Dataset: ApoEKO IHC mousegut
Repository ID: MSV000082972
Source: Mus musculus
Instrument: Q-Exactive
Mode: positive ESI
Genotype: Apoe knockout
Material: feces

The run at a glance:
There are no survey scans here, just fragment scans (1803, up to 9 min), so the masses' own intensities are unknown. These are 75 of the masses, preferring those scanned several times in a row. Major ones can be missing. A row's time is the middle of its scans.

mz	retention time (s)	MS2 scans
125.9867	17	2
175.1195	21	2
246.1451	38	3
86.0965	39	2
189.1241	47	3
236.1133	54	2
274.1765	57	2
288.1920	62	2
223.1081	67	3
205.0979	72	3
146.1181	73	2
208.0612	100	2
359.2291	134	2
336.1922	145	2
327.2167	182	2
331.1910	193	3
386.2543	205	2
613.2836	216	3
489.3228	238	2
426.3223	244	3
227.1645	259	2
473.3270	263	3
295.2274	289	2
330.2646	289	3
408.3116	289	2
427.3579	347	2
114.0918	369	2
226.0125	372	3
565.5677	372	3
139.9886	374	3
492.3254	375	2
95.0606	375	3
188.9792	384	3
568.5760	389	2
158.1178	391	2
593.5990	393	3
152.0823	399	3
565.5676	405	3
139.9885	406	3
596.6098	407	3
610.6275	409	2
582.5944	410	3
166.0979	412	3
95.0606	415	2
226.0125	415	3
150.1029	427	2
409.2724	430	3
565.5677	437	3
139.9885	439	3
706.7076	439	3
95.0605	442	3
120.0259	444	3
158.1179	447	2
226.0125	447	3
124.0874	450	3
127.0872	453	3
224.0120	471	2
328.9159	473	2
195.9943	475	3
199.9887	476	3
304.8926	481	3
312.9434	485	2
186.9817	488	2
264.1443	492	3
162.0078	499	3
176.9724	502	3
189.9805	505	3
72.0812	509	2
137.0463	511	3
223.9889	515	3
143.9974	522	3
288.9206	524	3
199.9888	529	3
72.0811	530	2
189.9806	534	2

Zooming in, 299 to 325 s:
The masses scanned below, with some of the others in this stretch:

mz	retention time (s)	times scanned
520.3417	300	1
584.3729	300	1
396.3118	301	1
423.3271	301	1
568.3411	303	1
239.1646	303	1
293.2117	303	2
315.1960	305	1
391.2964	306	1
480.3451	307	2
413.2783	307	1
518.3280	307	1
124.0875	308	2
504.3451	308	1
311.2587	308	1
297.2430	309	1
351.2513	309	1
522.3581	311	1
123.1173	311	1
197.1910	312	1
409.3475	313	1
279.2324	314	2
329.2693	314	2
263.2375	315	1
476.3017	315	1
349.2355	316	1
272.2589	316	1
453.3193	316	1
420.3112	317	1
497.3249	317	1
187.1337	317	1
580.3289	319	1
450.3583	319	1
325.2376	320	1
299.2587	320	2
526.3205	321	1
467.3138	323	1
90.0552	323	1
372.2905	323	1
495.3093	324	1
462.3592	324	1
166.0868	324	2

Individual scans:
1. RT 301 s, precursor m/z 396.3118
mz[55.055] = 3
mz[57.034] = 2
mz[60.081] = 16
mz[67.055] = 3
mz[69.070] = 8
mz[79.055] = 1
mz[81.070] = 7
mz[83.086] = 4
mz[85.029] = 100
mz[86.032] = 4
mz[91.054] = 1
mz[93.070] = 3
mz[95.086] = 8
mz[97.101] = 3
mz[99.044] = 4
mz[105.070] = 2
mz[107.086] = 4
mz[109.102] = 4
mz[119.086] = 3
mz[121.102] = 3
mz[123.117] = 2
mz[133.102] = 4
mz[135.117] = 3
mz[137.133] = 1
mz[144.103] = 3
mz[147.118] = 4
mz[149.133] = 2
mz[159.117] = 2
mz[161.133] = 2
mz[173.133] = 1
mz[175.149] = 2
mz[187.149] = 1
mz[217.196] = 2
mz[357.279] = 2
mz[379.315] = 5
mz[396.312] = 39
Ion formula C23H42NO4+; adduct and structure open. Estimated probability 1.00.
Annotated peaks: 60.081 C3H10N+; 69.070 C5H9+; 81.070 C6H9+; 85.029 C4H5O2+; 95.086 C7H11+; 109.102 C8H13+; 396.312 C23H42NO4+ (precursor)

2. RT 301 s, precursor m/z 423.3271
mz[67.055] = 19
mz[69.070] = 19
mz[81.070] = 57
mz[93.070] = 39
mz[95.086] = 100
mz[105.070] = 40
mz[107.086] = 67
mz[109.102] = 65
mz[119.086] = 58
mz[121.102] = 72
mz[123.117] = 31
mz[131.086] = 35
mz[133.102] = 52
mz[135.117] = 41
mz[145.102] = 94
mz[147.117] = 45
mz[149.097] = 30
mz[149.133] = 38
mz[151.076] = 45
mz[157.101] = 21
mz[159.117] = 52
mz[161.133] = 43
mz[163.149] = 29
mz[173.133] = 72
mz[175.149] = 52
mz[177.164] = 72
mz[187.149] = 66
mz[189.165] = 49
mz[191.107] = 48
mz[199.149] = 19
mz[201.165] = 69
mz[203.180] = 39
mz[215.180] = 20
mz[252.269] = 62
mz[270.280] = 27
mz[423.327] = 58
Ion formula C29H43O2+; adduct and structure open. Estimated probability 0.92.
Annotated peaks: 67.055 C5H7+; 69.070 C5H9+; 81.070 C6H9+; 93.070 C7H9+; 95.086 C7H11+; 105.070 C8H9+; 107.086 C8H11+; 109.102 C8H13+; 119.086 C9H11+; 121.102 C9H13+; 123.117 C9H15+; 131.086 C10H11+; 133.102 C10H13+; 135.117 C10H15+; 145.102 C11H13+; 147.117 C11H15+; 149.097 C10H13O+; 149.133 C11H17+; 151.076 C9H11O2+; 157.101 C12H13+; 159.117 C12H15+; 161.133 C12H17+; 163.149 C12H19+; 173.133 C13H17+; 175.149 C13H19+; 177.164 C13H21+; 187.149 C14H19+; 189.165 C14H21+; 191.107 C12H15O2+; 199.149 C15H19+; 201.165 C15H21+; 203.180 C15H23+; 215.180 C16H23+; 423.327 C29H43O2+ (precursor)

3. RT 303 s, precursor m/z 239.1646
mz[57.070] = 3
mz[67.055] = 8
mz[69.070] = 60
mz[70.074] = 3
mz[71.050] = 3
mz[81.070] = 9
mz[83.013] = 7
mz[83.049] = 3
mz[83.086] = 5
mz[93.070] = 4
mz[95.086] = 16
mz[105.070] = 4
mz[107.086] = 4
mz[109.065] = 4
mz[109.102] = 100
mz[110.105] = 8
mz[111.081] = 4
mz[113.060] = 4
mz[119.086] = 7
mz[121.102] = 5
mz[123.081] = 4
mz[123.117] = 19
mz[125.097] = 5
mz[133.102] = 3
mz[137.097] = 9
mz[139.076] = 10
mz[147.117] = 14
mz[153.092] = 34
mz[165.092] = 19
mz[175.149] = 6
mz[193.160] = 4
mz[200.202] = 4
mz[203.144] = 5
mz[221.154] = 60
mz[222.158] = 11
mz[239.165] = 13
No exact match. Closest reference: 6-[(2Z)-pent-2-en-1-yl]oxan-2-one, CCC=CCC1CCCC(=O)O1 ([M+H]+ 169.1223), shifted by +70.0419 (+C4H6O). Ion C14H23O3+, neutral C14H22O3. The formula is firmer than the structure.
Annotated peaks: 67.055 C5H7+ (C9H16O3 lost); 69.070 C5H9+ (C9H14O3 lost); 71.050 C4H7O+ (C10H16O2 lost); 81.070 C6H9+ (C8H14O3 lost); 83.049 C5H7O+ (C9H16O2 lost); 83.086 C6H11+ (C8H12O3 lost); 93.070 C7H9+ (C7H14O3 lost); 95.086 C7H11+ (C7H12O3 lost); 105.070 C8H9+ (C6H14O3 lost); 107.086 C8H11+ (C6H12O3 lost); 109.065 C7H9O+ (C7H14O2 lost); 109.102 C8H13+ (C6H10O3 lost); 111.081 C7H11O+ (C7H12O2 lost); 113.060 C6H9O2+ (C8H14O lost); 123.081 C8H11O+ (C6H12O2 lost); 123.117 C9H15+ (C5H8O3 lost); 125.097 C8H13O+ (C6H10O2 lost); 133.102 C10H13+ (C4H10O3 lost); 137.097 C9H13O+ (C5H10O2 lost); 139.076 C8H11O2+ (C6H12O lost); 153.092 C9H13O2+ (C5H10O lost); 165.092 C10H13O2+ (C4H10O lost); 193.160 C13H21O+ (CH2O2 lost); 203.144 C14H19O+ (2 H2O lost); 221.154 C14H21O2+ (H2O lost); 239.165 C14H23O3+ (precursor)

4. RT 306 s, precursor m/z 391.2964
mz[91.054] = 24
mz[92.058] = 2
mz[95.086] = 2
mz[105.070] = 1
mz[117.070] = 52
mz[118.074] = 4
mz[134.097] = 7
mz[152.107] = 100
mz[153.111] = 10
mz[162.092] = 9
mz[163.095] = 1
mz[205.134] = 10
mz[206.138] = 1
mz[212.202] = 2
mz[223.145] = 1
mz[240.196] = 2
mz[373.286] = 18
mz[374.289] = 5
C23H39N2O3+; most likely C23H38N2O3 as [M+H]+. No structure assigned. Estimated probability 0.98.
Structure candidates for C23H38N2O3 [M+H]+, most likely first: CCCCCCCCCCC(=O)NC(C)C(=O)NC(CO)Cc1ccccc1 (in silico): 0.16; not listed: 0.84
Annotated peaks: 91.054 C7H7+; 117.070 C9H9+; 134.097 C9H12N+; 152.107 C9H14NO+; 162.092 C10H12NO+; 205.134 C12H17N2O+ (C11H22O2 lost); 373.286 C23H37N2O2+ (H2O lost)

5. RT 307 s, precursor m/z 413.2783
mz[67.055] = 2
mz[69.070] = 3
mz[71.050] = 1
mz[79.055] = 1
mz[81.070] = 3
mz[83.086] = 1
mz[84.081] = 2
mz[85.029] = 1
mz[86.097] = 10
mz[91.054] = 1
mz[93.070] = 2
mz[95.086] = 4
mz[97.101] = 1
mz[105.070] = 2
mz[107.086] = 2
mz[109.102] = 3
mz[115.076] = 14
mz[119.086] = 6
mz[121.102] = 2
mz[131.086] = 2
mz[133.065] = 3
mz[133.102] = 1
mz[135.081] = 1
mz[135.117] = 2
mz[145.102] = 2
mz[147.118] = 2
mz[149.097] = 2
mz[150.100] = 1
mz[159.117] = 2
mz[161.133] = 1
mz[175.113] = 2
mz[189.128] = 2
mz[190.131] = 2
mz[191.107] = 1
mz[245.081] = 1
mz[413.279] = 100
Comes out with scan 4, and together they fit one molecule, C23H38N2O3, as [M+H]+ there and [M+Na]+ here. That would make the ion C23H38N2NaO3+.
Annotated peaks: 67.055 C5H7+; 69.070 C5H9+; 71.050 C4H7O+; 79.055 C6H7+; 81.070 C6H9+; 83.086 C6H11+; 84.081 C5H10N+; 85.029 C4H5O2+; 86.097 C5H12N+; 91.054 C7H7+; 93.070 C7H9+; 95.086 C7H11+; 97.101 C7H13+; 105.070 C8H9+; 107.086 C8H11+; 109.102 C8H13+; 115.076 C6H11O2+; 119.086 C9H11+; 121.102 C9H13+; 131.086 C10H11+; 133.065 C9H9O+; 133.102 C10H13+; 135.081 C9H11O+; 135.117 C10H15+; 145.102 C11H13+; 147.118 C11H15+; 149.097 C10H13O+; 159.117 C12H15+; 161.133 C12H17+; 175.113 C12H15O+; 189.128 C13H17O+; 191.107 C12H15O2+; 413.279 C23H38N2NaO3+ (precursor)

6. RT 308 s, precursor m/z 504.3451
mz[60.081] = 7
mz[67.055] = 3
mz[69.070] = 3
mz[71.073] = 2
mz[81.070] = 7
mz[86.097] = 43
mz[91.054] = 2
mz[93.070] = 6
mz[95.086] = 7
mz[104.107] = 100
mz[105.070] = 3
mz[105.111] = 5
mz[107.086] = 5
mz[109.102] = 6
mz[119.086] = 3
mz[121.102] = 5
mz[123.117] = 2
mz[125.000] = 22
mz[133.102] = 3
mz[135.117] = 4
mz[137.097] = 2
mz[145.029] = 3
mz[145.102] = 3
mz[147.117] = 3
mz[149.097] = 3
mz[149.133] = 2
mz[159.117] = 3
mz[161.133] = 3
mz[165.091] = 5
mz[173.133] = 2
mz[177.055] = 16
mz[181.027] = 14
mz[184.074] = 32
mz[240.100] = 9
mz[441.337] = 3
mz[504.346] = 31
C26H51NO6P+; most likely C26H50NO6P as [M+H]+. No structure assigned. Estimated probability 0.90.
Annotated peaks: 60.081 C3H10N+; 81.070 C6H9+; 86.097 C5H12N+; 93.070 C7H9+; 95.086 C7H11+; 104.107 C5H14NO+; 107.086 C8H11+; 109.102 C8H13+; 121.102 C9H13+; 125.000 C2H6O4P+; 135.117 C10H15+; 165.091 C10H13O2+; 177.055 C10H9O3+; 181.027 C5H10O5P+; 184.074 C5H15NO4P+; 240.100 C8H19NO5P+; 504.346 C26H51NO6P+ (precursor)

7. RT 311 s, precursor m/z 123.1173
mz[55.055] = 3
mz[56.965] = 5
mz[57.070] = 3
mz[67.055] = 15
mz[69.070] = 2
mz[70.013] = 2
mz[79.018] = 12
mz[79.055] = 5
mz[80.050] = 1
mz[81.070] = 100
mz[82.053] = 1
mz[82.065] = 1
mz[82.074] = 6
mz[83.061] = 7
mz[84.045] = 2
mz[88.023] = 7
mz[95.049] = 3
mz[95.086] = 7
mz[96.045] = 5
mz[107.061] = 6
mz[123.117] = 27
Ion formula C9H15+; adduct and structure open. Estimated probability 1.00.
Annotated peaks: 67.055 C5H7+ (C4H8 lost); 79.055 C6H7+ (C3H8 lost); 81.070 C6H9+ (C3H6 lost); 95.086 C7H11+ (C2H4 lost); 123.117 C9H15+ (precursor)

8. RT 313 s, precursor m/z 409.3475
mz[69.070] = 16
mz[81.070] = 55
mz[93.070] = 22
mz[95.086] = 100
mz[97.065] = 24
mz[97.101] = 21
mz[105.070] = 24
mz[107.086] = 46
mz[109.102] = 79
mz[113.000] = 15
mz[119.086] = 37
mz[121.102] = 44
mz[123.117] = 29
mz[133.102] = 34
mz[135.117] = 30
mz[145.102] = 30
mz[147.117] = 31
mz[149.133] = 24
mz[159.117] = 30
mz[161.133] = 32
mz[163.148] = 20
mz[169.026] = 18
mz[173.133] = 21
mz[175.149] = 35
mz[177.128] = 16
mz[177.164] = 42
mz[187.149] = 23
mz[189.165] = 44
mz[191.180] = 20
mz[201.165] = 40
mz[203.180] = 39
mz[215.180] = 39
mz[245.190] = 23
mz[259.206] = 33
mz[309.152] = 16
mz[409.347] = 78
Ion formula C29H45O+; adduct and structure open. Estimated probability 1.00.
Annotated peaks: 69.070 C5H9+; 81.070 C6H9+; 93.070 C7H9+; 95.086 C7H11+; 97.065 C6H9O+; 97.101 C7H13+; 105.070 C8H9+; 107.086 C8H11+; 109.102 C8H13+; 119.086 C9H11+; 121.102 C9H13+; 123.117 C9H15+; 133.102 C10H13+; 135.117 C10H15+; 145.102 C11H13+; 147.117 C11H15+; 149.133 C11H17+; 159.117 C12H15+; 161.133 C12H17+; 163.148 C12H19+; 173.133 C13H17+; 175.149 C13H19+; 177.128 C12H17O+; 177.164 C13H21+; 187.149 C14H19+; 189.165 C14H21+; 191.180 C14H23+; 201.165 C15H21+; 203.180 C15H23+; 215.180 C16H23+ (C13H22O lost); 245.190 C17H25O+ (C12H20 lost); 259.206 C18H27O+ (C11H18 lost); 409.347 C29H45O+ (precursor)

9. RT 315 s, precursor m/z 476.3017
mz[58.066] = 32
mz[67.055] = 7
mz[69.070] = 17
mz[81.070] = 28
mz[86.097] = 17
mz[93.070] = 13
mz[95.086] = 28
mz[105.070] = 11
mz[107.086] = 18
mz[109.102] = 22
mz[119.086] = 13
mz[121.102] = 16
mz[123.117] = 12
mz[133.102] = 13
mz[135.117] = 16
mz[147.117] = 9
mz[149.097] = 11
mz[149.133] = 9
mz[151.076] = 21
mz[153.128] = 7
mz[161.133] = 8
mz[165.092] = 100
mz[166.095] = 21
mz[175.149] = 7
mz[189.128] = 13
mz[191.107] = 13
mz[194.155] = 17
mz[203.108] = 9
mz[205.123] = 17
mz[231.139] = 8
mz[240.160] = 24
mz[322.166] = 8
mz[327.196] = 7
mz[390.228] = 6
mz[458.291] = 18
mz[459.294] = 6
Ion formula C27H42NO6+; adduct and structure open. Estimated probability 0.99.
Annotated peaks: 58.066 C3H8N+; 67.055 C5H7+; 69.070 C5H9+; 81.070 C6H9+; 86.097 C5H12N+; 93.070 C7H9+; 95.086 C7H11+; 105.070 C8H9+; 107.086 C8H11+; 109.102 C8H13+; 119.086 C9H11+; 121.102 C9H13+; 123.117 C9H15+; 133.102 C10H13+; 135.117 C10H15+; 147.117 C11H15+; 149.097 C10H13O+; 149.133 C11H17+; 151.076 C9H11O2+; 153.128 C10H17O+; 161.133 C12H17+; 165.092 C10H13O2+; 175.149 C13H19+; 189.128 C13H17O+; 191.107 C12H15O2+; 194.155 C12H20NO+; 203.108 C13H15O2+; 205.123 C13H17O2+; 231.139 C15H19O2+; 240.160 C13H22NO3+; 322.166 C17H24NO5+ (C10H18O lost); 327.196 C21H27O3+ (C6H15NO3 lost); 390.228 C22H32NO5+ (C5H10O lost); 458.291 C27H40NO5+ (H2O lost)

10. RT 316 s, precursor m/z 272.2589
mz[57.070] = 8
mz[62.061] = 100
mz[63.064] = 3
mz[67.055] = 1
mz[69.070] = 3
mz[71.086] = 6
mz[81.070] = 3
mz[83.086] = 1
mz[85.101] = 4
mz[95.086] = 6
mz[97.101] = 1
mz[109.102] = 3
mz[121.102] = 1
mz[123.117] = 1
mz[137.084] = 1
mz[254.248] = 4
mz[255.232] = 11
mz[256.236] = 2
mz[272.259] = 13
Neutral formula C16H33NO2 ([M+H]+); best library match Myristoyl Ethanolamide, SMILES CCCCCCCCCCCCCC(=O)NCCO. Chain isomers are possible. Belongs to Organic nitrogen compounds > Organonitrogen compounds.
Annotated peaks: 57.070 C4H9+; 62.061 C2H8NO+; 67.055 C5H7+; 69.070 C5H9+; 71.086 C5H11+; 81.070 C6H9+; 83.086 C6H11+ (C10H23NO2 lost); 85.101 C6H13+ (C10H21NO2 lost); 95.086 C7H11+; 254.248 C16H32NO+ (H2O lost); 272.259 C16H34NO2+ (precursor)

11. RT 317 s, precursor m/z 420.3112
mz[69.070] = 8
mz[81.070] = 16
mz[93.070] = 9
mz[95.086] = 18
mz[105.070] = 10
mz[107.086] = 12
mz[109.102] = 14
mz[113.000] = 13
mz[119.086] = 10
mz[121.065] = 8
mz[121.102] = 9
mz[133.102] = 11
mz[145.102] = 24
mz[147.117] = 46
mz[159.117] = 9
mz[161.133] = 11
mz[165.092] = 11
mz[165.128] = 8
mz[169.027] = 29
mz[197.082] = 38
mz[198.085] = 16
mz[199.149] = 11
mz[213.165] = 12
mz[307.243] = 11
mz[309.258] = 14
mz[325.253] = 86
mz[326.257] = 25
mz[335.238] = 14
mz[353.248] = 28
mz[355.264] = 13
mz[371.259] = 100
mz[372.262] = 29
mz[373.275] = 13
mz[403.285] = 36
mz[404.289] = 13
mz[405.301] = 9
C25H42NO4+; most likely C25H38O4 as [M+NH4]+. No structure assigned. Estimated probability 0.94. Likely class: Steroids and steroid derivatives.
Structure candidates for C25H38O4 [M+NH4]+, most likely first: COC(=O)CCC(C)C1CCC2C3CCC4CC(=O)CCC4(C)C3CC(=O)C12C: 0.11; Methyl 3,6-dioxo-5beta-cholan-24-oate, COC(=O)CCC(C)C1CCC2C3CC(=O)C4CC(=O)CCC4(C)C3CCC12C: 0.04; not listed: 0.85
Annotated peaks: 69.070 C5H9+; 81.070 C6H9+; 93.070 C7H9+; 95.086 C7H11+; 105.070 C8H9+; 107.086 C8H11+; 109.102 C8H13+; 119.086 C9H11+; 121.065 C8H9O+; 121.102 C9H13+; 133.102 C10H13+; 145.102 C11H13+; 147.117 C11H15+; 159.117 C12H15+; 161.133 C12H17+; 165.092 C10H13O2+; 165.128 C11H17O+; 197.082 C10H13O4+; 199.149 C15H19+; 213.165 C16H21+; 307.243 C23H31+; 309.258 C23H33+; 325.253 C23H33O+; 335.238 C24H31O+; 353.248 C24H33O2+; 355.264 C24H35O2+; 371.259 C24H35O3+; 373.275 C24H37O3+ (CH5NO lost); 403.285 C25H39O4+ (NH3 lost)

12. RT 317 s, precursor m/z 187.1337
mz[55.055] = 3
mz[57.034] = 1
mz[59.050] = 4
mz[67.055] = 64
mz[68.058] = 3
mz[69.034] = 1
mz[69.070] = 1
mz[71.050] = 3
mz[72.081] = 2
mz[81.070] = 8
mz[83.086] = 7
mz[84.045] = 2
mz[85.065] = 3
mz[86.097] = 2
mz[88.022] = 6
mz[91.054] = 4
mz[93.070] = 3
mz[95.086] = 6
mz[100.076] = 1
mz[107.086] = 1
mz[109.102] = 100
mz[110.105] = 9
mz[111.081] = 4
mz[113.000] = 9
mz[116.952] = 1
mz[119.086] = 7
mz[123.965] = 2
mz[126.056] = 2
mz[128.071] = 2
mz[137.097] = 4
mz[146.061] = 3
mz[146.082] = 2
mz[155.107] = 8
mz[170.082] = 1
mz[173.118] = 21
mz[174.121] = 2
C10H19O3+; most likely C10H18O3 as [M+H]+. No structure assigned. Estimated probability 0.98.
Structure candidates for C10H18O3 [M+H]+, most likely first: Methyl 9-oxononanoate, COC(=O)CCCCCCCC=O: 0.33; not listed: 0.67
Annotated peaks: 59.050 C3H7O+ (C7H12O2 lost); 67.055 C5H7+ (C5H12O3 lost); 81.070 C6H9+ (C4H10O3 lost); 83.086 C6H11+ (C4H8O3 lost); 91.054 C7H7+; 95.086 C7H11+ (C3H8O3 lost); 109.102 C8H13+ (C2H6O3 lost); 119.086 C9H11+; 137.097 C9H13O+; 155.107 C9H15O2+ (CH4O lost); 173.118 C9H17O3+ (CH2 lost)

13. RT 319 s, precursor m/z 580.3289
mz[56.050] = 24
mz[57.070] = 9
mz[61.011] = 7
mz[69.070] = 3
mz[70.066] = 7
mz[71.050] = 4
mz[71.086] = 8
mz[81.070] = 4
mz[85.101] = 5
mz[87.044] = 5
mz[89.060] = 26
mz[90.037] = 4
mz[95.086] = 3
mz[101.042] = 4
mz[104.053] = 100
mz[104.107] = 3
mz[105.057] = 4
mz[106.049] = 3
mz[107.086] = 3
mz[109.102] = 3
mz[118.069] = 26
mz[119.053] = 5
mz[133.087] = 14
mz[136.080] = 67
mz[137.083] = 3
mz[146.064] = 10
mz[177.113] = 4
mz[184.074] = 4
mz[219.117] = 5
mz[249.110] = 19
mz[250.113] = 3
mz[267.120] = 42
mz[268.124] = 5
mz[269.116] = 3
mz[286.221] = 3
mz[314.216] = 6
By mass alone: 133.087 C6H13O3+, 89.060 C4H9O2+, 85.101 C6H13+, 71.086 C5H11+, 70.066 C4H8N+, 57.070 C4H9+, 56.050 C3H6N+. Formula candidates: C29H51NNaO7S+, score 0.36. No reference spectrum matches.

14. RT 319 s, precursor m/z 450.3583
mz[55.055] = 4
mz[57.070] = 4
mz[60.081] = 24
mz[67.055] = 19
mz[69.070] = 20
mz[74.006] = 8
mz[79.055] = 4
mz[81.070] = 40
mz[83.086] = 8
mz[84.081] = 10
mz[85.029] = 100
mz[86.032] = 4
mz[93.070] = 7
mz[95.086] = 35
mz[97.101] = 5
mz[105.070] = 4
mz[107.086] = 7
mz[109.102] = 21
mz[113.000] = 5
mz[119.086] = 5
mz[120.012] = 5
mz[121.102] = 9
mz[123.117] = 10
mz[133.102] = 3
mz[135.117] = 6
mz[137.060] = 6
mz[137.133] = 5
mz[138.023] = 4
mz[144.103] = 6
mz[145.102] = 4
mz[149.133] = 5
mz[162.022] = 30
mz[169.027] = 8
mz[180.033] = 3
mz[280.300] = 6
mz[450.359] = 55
Ion formula C27H48NO4+; adduct and structure open. Estimated probability 0.99.
Annotated peaks: 55.055 C4H7+; 60.081 C3H10N+; 67.055 C5H7+; 69.070 C5H9+; 81.070 C6H9+; 83.086 C6H11+; 84.081 C5H10N+; 85.029 C4H5O2+; 93.070 C7H9+; 95.086 C7H11+; 97.101 C7H13+; 107.086 C8H11+; 109.102 C8H13+; 119.086 C9H11+; 121.102 C9H13+; 123.117 C9H15+; 135.117 C10H15+; 137.060 C8H9O2+; 137.133 C10H17+; 144.103 C7H14NO2+; 149.133 C11H17+; 280.300 C19H38N+ (C8H10O4 lost); 450.359 C27H48NO4+ (precursor)

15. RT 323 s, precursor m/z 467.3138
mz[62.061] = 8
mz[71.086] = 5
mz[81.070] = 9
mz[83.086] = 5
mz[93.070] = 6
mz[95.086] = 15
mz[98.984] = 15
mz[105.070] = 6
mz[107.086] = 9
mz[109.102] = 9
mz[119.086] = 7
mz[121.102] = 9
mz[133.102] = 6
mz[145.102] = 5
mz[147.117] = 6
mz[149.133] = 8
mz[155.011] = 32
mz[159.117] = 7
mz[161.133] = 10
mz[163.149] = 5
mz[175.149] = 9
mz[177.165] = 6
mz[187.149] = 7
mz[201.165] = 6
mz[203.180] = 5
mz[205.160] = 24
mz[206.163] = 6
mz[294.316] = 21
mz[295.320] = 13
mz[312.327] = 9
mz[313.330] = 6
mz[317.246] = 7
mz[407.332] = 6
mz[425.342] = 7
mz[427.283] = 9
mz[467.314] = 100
C28H44NaO4+; most likely C28H44O4 as [M+Na]+. No structure assigned. Estimated probability 0.92. Likely class: Prenol lipids. Another ion of the same compound would help confirm this.
Annotated peaks: 71.086 C5H11+; 81.070 C6H9+; 83.086 C6H11+; 93.070 C7H9+; 95.086 C7H11+; 105.070 C8H9+; 107.086 C8H11+; 109.102 C8H13+; 119.086 C9H11+; 121.102 C9H13+; 133.102 C10H13+; 145.102 C11H13+; 147.117 C11H15+; 149.133 C11H17+; 159.117 C12H15+; 161.133 C12H17+; 163.149 C12H19+; 175.149 C13H19+; 177.165 C13H21+; 187.149 C14H19+; 201.165 C15H21+; 203.180 C15H23+; 205.160 C14H21O+; 317.246 C19H34NaO2+ (C9H10O2 lost); 427.283 C25H40NaO4+ (C3H4 lost); 467.314 C28H44NaO4+ (precursor)

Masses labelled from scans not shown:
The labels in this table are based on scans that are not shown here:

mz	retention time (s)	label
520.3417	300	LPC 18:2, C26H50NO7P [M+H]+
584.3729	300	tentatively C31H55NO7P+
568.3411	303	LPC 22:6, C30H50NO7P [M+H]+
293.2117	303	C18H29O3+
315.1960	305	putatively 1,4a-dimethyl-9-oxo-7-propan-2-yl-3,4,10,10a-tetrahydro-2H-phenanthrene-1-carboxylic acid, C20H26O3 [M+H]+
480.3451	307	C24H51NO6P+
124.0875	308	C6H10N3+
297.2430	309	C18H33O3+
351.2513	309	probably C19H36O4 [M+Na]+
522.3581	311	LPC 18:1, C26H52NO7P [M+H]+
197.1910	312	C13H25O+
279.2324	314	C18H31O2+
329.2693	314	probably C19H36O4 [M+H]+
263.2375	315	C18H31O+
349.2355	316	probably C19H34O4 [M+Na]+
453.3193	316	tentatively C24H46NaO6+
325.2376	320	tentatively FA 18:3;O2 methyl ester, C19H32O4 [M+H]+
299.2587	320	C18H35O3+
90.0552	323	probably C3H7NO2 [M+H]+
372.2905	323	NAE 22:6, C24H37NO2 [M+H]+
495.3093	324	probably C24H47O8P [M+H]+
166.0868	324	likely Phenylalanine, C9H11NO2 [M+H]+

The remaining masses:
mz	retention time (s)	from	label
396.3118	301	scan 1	C23H42NO4+
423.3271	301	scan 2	C29H43O2+
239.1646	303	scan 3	probably C14H22O3 [M+H]+
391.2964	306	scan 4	probably C23H38N2O3 [M+H]+
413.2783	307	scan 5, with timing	probably [M+Na]+ of the molecule that gives 391.2964 (C23H38N2O3)
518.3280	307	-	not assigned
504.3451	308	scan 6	probably C26H50NO6P [M+H]+
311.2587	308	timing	probably [M+H-H2O]+ of the molecule that gives 351.2513 (C19H36O4)
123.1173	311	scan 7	C9H15+
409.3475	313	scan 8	C29H45O+
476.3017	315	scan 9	C27H42NO6+
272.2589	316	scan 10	putatively Myristoyl Ethanolamide or an isomer, C16H33NO2 [M+H]+
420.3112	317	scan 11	probably C25H38O4 [M+NH4]+
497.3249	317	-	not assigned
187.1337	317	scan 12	probably C10H18O3 [M+H]+
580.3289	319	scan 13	not assigned
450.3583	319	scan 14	C27H48NO4+
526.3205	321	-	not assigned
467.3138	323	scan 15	probably C28H44O4 [M+Na]+
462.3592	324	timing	probably [M+NH4]+ of the molecule that gives 467.3138 (C28H44O4)

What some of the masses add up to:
- At 306 s, 2 masses probably come from one molecule, C23H38N2O3: 391.2964 [M+H]+ and 413.2783 [M+Na]+.
- At 309 s, 2 masses probably come from one molecule, C19H36O4: 351.2513 [M+Na]+ and 311.2587 [M+H-H2O]+.
- At 323 s, 2 masses probably come from one molecule, C28H44O4: 467.3138 [M+Na]+ and 462.3592 [M+NH4]+.